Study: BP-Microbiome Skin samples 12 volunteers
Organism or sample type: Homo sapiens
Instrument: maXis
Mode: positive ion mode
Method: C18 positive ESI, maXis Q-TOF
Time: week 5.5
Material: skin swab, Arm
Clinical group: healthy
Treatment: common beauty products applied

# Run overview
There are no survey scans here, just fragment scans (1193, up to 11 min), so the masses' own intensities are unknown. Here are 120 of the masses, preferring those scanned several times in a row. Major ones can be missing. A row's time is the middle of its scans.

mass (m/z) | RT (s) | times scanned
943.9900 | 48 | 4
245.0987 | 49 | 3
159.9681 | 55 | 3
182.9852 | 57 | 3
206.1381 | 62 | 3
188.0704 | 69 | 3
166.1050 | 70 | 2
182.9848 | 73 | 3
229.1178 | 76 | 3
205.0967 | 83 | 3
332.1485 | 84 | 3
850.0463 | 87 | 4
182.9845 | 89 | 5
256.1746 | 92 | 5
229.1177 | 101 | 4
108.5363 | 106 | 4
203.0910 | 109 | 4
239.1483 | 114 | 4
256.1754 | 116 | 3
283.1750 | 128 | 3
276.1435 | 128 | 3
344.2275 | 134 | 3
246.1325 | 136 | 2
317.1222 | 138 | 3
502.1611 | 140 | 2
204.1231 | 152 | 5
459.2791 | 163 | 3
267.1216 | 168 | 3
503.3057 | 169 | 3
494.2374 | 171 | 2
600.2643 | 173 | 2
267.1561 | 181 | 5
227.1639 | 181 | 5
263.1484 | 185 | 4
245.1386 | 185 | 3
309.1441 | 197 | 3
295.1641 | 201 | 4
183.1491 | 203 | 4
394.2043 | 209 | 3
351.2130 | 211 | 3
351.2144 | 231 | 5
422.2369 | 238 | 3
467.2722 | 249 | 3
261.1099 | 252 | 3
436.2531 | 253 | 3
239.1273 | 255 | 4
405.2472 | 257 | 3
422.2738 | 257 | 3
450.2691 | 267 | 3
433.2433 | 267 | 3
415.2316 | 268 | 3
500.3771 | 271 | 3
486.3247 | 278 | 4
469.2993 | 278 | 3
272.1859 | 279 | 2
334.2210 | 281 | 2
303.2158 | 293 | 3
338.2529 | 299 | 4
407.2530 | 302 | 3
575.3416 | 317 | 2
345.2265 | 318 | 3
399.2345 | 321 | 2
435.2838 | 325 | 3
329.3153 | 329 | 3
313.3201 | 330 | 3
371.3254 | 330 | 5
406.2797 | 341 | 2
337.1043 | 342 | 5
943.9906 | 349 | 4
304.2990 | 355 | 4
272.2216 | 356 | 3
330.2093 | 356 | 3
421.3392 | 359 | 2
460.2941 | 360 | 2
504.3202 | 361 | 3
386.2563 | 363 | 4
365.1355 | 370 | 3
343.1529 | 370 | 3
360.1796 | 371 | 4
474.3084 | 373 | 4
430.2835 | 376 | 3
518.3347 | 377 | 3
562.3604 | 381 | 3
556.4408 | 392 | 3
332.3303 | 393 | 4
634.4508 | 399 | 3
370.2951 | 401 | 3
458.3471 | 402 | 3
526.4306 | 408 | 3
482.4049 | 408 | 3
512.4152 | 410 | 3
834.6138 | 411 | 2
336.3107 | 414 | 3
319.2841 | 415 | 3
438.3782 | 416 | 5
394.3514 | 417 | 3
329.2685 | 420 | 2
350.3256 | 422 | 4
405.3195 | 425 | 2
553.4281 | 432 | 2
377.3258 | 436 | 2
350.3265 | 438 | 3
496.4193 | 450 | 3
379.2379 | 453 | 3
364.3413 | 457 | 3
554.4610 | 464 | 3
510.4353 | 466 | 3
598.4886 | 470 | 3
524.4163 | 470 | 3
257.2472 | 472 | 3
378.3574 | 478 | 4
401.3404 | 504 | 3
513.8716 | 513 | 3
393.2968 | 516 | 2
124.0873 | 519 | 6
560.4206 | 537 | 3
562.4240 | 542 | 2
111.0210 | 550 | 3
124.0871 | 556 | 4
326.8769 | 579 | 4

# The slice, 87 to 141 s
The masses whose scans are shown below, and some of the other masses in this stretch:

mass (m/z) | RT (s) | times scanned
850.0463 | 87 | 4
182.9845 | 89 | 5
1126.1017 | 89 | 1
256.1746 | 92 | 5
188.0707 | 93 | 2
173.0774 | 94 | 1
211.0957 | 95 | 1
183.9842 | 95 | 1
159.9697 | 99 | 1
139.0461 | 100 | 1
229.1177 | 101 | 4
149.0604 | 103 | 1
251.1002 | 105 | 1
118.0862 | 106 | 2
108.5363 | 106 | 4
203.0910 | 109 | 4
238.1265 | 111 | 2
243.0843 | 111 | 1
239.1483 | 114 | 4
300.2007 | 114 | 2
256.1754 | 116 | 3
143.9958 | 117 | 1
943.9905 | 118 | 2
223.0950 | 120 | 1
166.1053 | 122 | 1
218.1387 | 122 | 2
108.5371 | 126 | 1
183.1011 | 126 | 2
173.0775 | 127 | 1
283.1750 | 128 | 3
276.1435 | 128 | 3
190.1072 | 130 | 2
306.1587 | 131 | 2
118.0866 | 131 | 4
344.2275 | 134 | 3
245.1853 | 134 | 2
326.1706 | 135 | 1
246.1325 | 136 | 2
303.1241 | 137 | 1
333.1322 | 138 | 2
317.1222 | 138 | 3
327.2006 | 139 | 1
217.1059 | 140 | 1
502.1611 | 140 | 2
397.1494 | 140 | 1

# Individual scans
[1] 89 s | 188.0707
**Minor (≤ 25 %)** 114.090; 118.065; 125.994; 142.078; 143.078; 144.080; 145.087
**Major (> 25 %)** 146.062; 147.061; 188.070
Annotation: The ion is C11H10NO2+.

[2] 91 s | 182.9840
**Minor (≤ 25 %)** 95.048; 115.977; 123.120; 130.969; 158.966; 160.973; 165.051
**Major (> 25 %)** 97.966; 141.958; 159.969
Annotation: Likely inorganic or metal-containing ion. A better scan would help confirm this. (p = 0.78)

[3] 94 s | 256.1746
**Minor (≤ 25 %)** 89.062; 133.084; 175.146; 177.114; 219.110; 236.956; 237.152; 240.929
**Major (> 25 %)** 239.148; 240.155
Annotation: The ion is C10H26NO6+. A better scan would help confirm this.

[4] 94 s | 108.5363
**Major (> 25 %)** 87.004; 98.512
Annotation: Likely inorganic or metal-containing ion. A better scan would help confirm this. (p = 0.55)

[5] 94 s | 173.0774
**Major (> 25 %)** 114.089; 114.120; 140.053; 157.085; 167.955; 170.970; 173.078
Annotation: Ion formula probably C6H14NaO4+. Another ion of the same compound would help confirm this.

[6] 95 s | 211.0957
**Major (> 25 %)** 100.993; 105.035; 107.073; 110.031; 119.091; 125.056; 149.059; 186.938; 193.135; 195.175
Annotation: The ion is C11H15O4+. A better scan would help confirm this. Much of the strong signal is not assigned to this ion.

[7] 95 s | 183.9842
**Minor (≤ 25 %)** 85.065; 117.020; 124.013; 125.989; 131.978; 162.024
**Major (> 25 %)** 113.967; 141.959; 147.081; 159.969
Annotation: Likely inorganic or metal-containing ion. A better scan would help confirm this. (p = 0.74)

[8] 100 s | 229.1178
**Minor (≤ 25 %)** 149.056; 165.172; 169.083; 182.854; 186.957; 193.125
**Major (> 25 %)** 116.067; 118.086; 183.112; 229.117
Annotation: Ion formula probably C10H17N2O4+.

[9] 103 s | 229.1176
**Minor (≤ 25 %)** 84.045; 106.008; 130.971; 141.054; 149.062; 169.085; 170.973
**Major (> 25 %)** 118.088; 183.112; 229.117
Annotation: Ion formula probably C10H17N2O4+.

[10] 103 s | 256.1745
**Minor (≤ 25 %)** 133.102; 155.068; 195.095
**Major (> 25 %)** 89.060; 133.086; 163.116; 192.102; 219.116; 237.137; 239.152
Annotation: The ion is C10H26NO6+. A better scan would help confirm this.

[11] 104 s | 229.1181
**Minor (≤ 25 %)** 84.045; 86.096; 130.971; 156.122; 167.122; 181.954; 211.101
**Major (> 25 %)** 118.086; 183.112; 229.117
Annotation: Likely formula C10H16N2O4 ([M+H]+, ion C10H17N2O4+).

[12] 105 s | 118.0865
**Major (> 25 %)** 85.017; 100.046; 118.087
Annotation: The ion is C5H12NO2+. A better scan would help confirm this.

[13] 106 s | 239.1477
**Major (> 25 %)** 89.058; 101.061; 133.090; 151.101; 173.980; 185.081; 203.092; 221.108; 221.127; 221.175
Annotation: The ion is C10H23O6+. A better scan would help confirm this. Much of the strong signal is not assigned to this ion.

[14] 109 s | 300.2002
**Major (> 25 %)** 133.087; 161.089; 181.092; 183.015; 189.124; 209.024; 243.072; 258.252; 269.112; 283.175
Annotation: Ion formula probably C12H30NO7+. A better scan would help confirm this.

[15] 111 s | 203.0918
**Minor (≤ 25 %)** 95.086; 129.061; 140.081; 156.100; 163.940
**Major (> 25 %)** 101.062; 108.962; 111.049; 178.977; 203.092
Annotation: Ion formula probably C9H15O5+. This spectrum alone may not be enough to confirm it. Much of the strong signal is not assigned to this ion.

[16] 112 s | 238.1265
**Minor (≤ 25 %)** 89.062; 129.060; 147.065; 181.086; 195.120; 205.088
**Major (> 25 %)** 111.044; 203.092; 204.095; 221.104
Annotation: Losses from the precursor: HNCO to 195.120. No confident formula. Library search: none.

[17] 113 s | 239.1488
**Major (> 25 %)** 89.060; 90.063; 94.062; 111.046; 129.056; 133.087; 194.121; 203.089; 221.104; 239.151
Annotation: The ion is C10H23O6+. A better scan would help confirm this.

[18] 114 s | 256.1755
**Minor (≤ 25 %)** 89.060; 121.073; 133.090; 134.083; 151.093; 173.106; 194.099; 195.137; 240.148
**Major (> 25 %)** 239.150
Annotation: Likely pentaethylene glycol, OCCOCCOCCOCCOCCO (C10H22O6, [M+NH4]+). A better scan would help confirm this. (p = 0.82).
Peaks: m/z 239.150 C10H23O6+ loss of NH3; m/z 89.060 C4H9O2+ from *CCOCCO
Possible structures for C10H22O6 [M+NH4]+ (probability): 0.82 pentaethylene glycol, OCCOCCOCCOCCOCCO; 0.18 none of these

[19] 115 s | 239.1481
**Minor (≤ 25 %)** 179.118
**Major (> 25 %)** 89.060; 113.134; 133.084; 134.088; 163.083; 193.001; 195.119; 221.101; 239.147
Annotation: Comes out with scan 18, and together they fit one molecule, C10H22O6, as [M+NH4]+ there and [M+H]+ here. So this ion is probably C10H23O6+.

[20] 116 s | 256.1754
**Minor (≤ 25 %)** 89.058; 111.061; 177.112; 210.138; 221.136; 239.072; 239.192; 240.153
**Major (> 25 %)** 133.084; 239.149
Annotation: Likely pentaethylene glycol, OCCOCCOCCOCCOCCO (C10H22O6, [M+NH4]+). A better scan would help confirm this. (p = 0.82).
Peaks: m/z 239.149 C10H23O6+ loss of NH3; m/z 221.136 C10H21O5+ loss of H2O + NH3; m/z 177.112 C8H17O4+ from *CCOCCOCCOCCO
Possible structures for C10H22O6 [M+NH4]+ (probability): 0.82 pentaethylene glycol, OCCOCCOCCOCCOCCO; 0.18 none of these

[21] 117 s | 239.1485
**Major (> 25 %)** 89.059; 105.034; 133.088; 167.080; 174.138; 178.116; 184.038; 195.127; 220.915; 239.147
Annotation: Appears at about the same time as scan 18, and together they fit one molecule, C10H22O6, as [M+NH4]+ there and [M+H]+ here. So this ion is probably C10H23O6+.

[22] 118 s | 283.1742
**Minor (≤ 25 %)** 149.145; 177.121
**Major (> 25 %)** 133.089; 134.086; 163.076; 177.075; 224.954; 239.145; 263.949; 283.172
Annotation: The ion is C12H27O7+. A better scan would help confirm this. Much of the strong signal is not assigned to this ion.

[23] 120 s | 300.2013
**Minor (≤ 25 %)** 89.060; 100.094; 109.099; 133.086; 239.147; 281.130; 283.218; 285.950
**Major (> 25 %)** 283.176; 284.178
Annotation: Likely Hexaethylene glycol, OCCOCCOCCOCCOCCOCCO (C12H26O7, [M+NH4]+). (p = 0.88). Class: Organooxygen compounds. A better scan would help confirm this.
Peaks: m/z 283.176 C12H27O7+ loss of NH3; m/z 239.147 C10H23O6+ from *OCCOCCOCCOCCOCCO; m/z 133.086 C6H13O3+ from *CCOCCOCCO; m/z 89.060 C4H9O2+ from *CCOCCO
Possible structures for C12H26O7 [M+NH4]+ (probability): 0.88 Hexaethylene glycol, OCCOCCOCCOCCOCCOCCO; 0.12 none of these

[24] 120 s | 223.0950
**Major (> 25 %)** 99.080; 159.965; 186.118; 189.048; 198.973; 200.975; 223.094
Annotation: Ion formula probably C10H16NaO4+. Another ion of the same compound would help confirm this. Much of the strong signal is not assigned to this ion.

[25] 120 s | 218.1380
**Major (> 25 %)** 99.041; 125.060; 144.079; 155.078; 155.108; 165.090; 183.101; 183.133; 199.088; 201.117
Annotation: Ion formula probably C10H20NO4+.

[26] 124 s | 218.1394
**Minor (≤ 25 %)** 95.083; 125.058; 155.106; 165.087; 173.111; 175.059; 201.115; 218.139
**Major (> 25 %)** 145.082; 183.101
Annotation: The ion is C10H20NO4+.

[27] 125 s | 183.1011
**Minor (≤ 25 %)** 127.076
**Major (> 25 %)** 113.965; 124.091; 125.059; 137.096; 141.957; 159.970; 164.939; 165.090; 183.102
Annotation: The ion is C10H15O3+. Much of the strong signal is not assigned to this ion.

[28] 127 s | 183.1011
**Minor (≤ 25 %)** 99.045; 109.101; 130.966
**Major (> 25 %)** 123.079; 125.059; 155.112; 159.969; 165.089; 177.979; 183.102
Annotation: The ion is C10H15O3+. Much of the strong signal is not assigned to this ion.

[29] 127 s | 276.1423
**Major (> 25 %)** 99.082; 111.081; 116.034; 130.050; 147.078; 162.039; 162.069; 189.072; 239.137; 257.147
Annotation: By mass alone: 116.034 C4H6NO3+. No confident formula. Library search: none.

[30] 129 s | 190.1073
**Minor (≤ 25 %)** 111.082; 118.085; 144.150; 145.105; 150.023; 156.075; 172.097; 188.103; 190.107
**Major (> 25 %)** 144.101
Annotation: The ion is C8H16NO4+. (p = 0.98). Class: Carboxylic acids and derivatives. A better scan would help confirm this.
Peaks: m/z 172.097 C8H14NO3+ loss of H2O; m/z 144.101 C7H14NO2+ loss of CH2O2; m/z 118.085 C5H12NO2+ loss of C3H4O2

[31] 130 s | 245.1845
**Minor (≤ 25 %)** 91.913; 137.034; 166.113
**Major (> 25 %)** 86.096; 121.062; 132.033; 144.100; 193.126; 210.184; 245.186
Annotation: The ion is C12H25N2O3+. A better scan would help confirm this.

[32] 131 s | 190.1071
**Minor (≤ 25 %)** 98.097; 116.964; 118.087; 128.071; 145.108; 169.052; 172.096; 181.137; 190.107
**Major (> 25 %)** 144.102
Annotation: The ion is C8H16NO4+. (p = 0.98). Class: Carboxylic acids and derivatives. A better scan would help confirm this.
Peaks: m/z 190.107 C8H16NO4+ (precursor); m/z 172.096 C8H14NO3+ loss of H2O; m/z 144.102 C7H14NO2+ loss of CH2O2; m/z 128.071 C6H10NO2+ loss of C2H6O2; m/z 118.087 C5H12NO2+ loss of C3H4O2; m/z 98.097 C6H12N+ loss of C2H4O4

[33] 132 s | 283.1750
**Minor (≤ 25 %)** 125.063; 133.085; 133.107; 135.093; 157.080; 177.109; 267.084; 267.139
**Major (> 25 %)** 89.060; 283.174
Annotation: [M+H]+ of C12H26O7; best candidate, uncertain: Hexaethylene glycol, OCCOCCOCCOCCOCCOCCO.

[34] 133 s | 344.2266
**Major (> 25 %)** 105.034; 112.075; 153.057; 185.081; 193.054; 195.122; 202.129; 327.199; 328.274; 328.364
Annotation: The ion is C14H34NO8+. A better scan would help confirm this.

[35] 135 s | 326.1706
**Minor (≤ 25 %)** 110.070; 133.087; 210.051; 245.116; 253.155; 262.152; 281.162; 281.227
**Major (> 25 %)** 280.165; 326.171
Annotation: Likely formula C15H23N3O5 ([M+H]+, ion C15H24N3O5+). (p = 0.75). Class: Carboxylic acids and derivatives. A better scan would help confirm this.
Peaks: m/z 326.171 C15H24N3O5+ (precursor); m/z 280.165 C14H22N3O3+ loss of CH2O2; m/z 253.155 C13H21N2O3+ loss of C2H3NO2; m/z 210.051 C8H8N3O4+; m/z 133.087 C6H13O3+; m/z 110.070 C5H8N3+
Possible structures for C15H23N3O5 [M+H]+ (probability): 0.14 O=C(O)CCCCCCCC(=O)NC(Cc1cnc[nH]1)C(=O)O (in silico); 0.86 none of these

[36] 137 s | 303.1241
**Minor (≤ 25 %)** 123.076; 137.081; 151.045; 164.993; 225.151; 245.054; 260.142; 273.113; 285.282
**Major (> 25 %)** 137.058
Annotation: Ion formula probably C17H19O5+. A better scan would help confirm this. Much of the strong signal is not assigned to this ion.

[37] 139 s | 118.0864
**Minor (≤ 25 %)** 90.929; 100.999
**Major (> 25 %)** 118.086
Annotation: Ion formula probably C5H12NO2+. A better scan would help confirm this.

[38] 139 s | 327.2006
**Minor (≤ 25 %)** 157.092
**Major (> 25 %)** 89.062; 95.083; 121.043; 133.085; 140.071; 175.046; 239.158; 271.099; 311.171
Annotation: No confident formula. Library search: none.

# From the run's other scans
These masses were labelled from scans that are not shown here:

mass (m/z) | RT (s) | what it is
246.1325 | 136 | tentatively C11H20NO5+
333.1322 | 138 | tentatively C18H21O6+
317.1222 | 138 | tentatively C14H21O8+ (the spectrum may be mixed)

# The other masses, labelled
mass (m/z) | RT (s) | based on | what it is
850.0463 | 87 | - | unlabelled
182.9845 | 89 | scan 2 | probably an inorganic or metal-containing ion
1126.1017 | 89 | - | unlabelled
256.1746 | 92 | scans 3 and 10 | probably C10H26NO6+
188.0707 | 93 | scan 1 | probably C11H10NO2+
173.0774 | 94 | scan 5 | tentatively C6H14NaO4+
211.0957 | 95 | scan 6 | probably C11H15O4+ (the spectrum may be mixed)
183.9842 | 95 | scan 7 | probably an inorganic or metal-containing ion
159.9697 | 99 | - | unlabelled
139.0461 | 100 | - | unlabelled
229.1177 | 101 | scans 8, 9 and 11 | probably C10H16N2O4 [M+H]+
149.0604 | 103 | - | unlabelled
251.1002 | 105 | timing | probably [M+Na]+ of the molecule that gives 229.1177 (C10H16N2O4)
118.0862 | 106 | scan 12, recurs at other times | probably C5H12NO2+ (perhaps background, or a peak's tail)
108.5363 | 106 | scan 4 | probably an inorganic or metal-containing ion
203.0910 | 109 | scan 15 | tentatively C9H15O5+ (the spectrum may be mixed)
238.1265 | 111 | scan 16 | unlabelled
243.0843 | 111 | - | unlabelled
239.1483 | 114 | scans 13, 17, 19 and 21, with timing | probably [M+H]+ of the molecule that gives 256.1754 (likely pentaethylene glycol), usually a lab contaminant
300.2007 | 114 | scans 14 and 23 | likely Hexaethylene glycol, C12H26O7 [M+NH4]+, usually a lab contaminant
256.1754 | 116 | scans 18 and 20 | likely pentaethylene glycol, C10H22O6 [M+NH4]+, usually a lab contaminant
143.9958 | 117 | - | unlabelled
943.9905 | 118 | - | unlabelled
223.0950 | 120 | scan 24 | tentatively C10H16NaO4+ (the spectrum may be mixed)
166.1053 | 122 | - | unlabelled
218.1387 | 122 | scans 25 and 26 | tentatively C10H20NO4+
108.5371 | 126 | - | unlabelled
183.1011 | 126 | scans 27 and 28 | probably C10H15O3+ (the spectrum may be mixed)
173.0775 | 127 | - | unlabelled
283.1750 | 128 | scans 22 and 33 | tentatively Hexaethylene glycol, C12H26O7 [M+H]+, usually a lab contaminant
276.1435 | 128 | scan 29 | unlabelled
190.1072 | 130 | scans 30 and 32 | probably C8H16NO4+
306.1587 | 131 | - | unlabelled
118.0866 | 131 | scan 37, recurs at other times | tentatively C5H12NO2+ (perhaps background, or a peak's tail)
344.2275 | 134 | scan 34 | probably C14H34NO8+, in a PEG-type series, so probably a contaminant
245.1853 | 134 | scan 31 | probably C12H25N2O3+
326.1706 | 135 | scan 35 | probably C15H23N3O5 [M+H]+
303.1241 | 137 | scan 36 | tentatively C17H19O5+ (the spectrum may be mixed)
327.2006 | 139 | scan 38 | unlabelled
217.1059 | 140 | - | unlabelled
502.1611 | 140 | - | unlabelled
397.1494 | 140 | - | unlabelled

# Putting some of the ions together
- At 101 s, 2 masses probably come from one molecule, C10H16N2O4: 229.1177 [M+H]+ and 251.1002 [M+Na]+.
- At 116 s, 2 masses probably come from one molecule, likely pentaethylene glycol (C10H22O6), usually a lab contaminant: 256.1754 [M+NH4]+ and 239.1483 [M+H]+.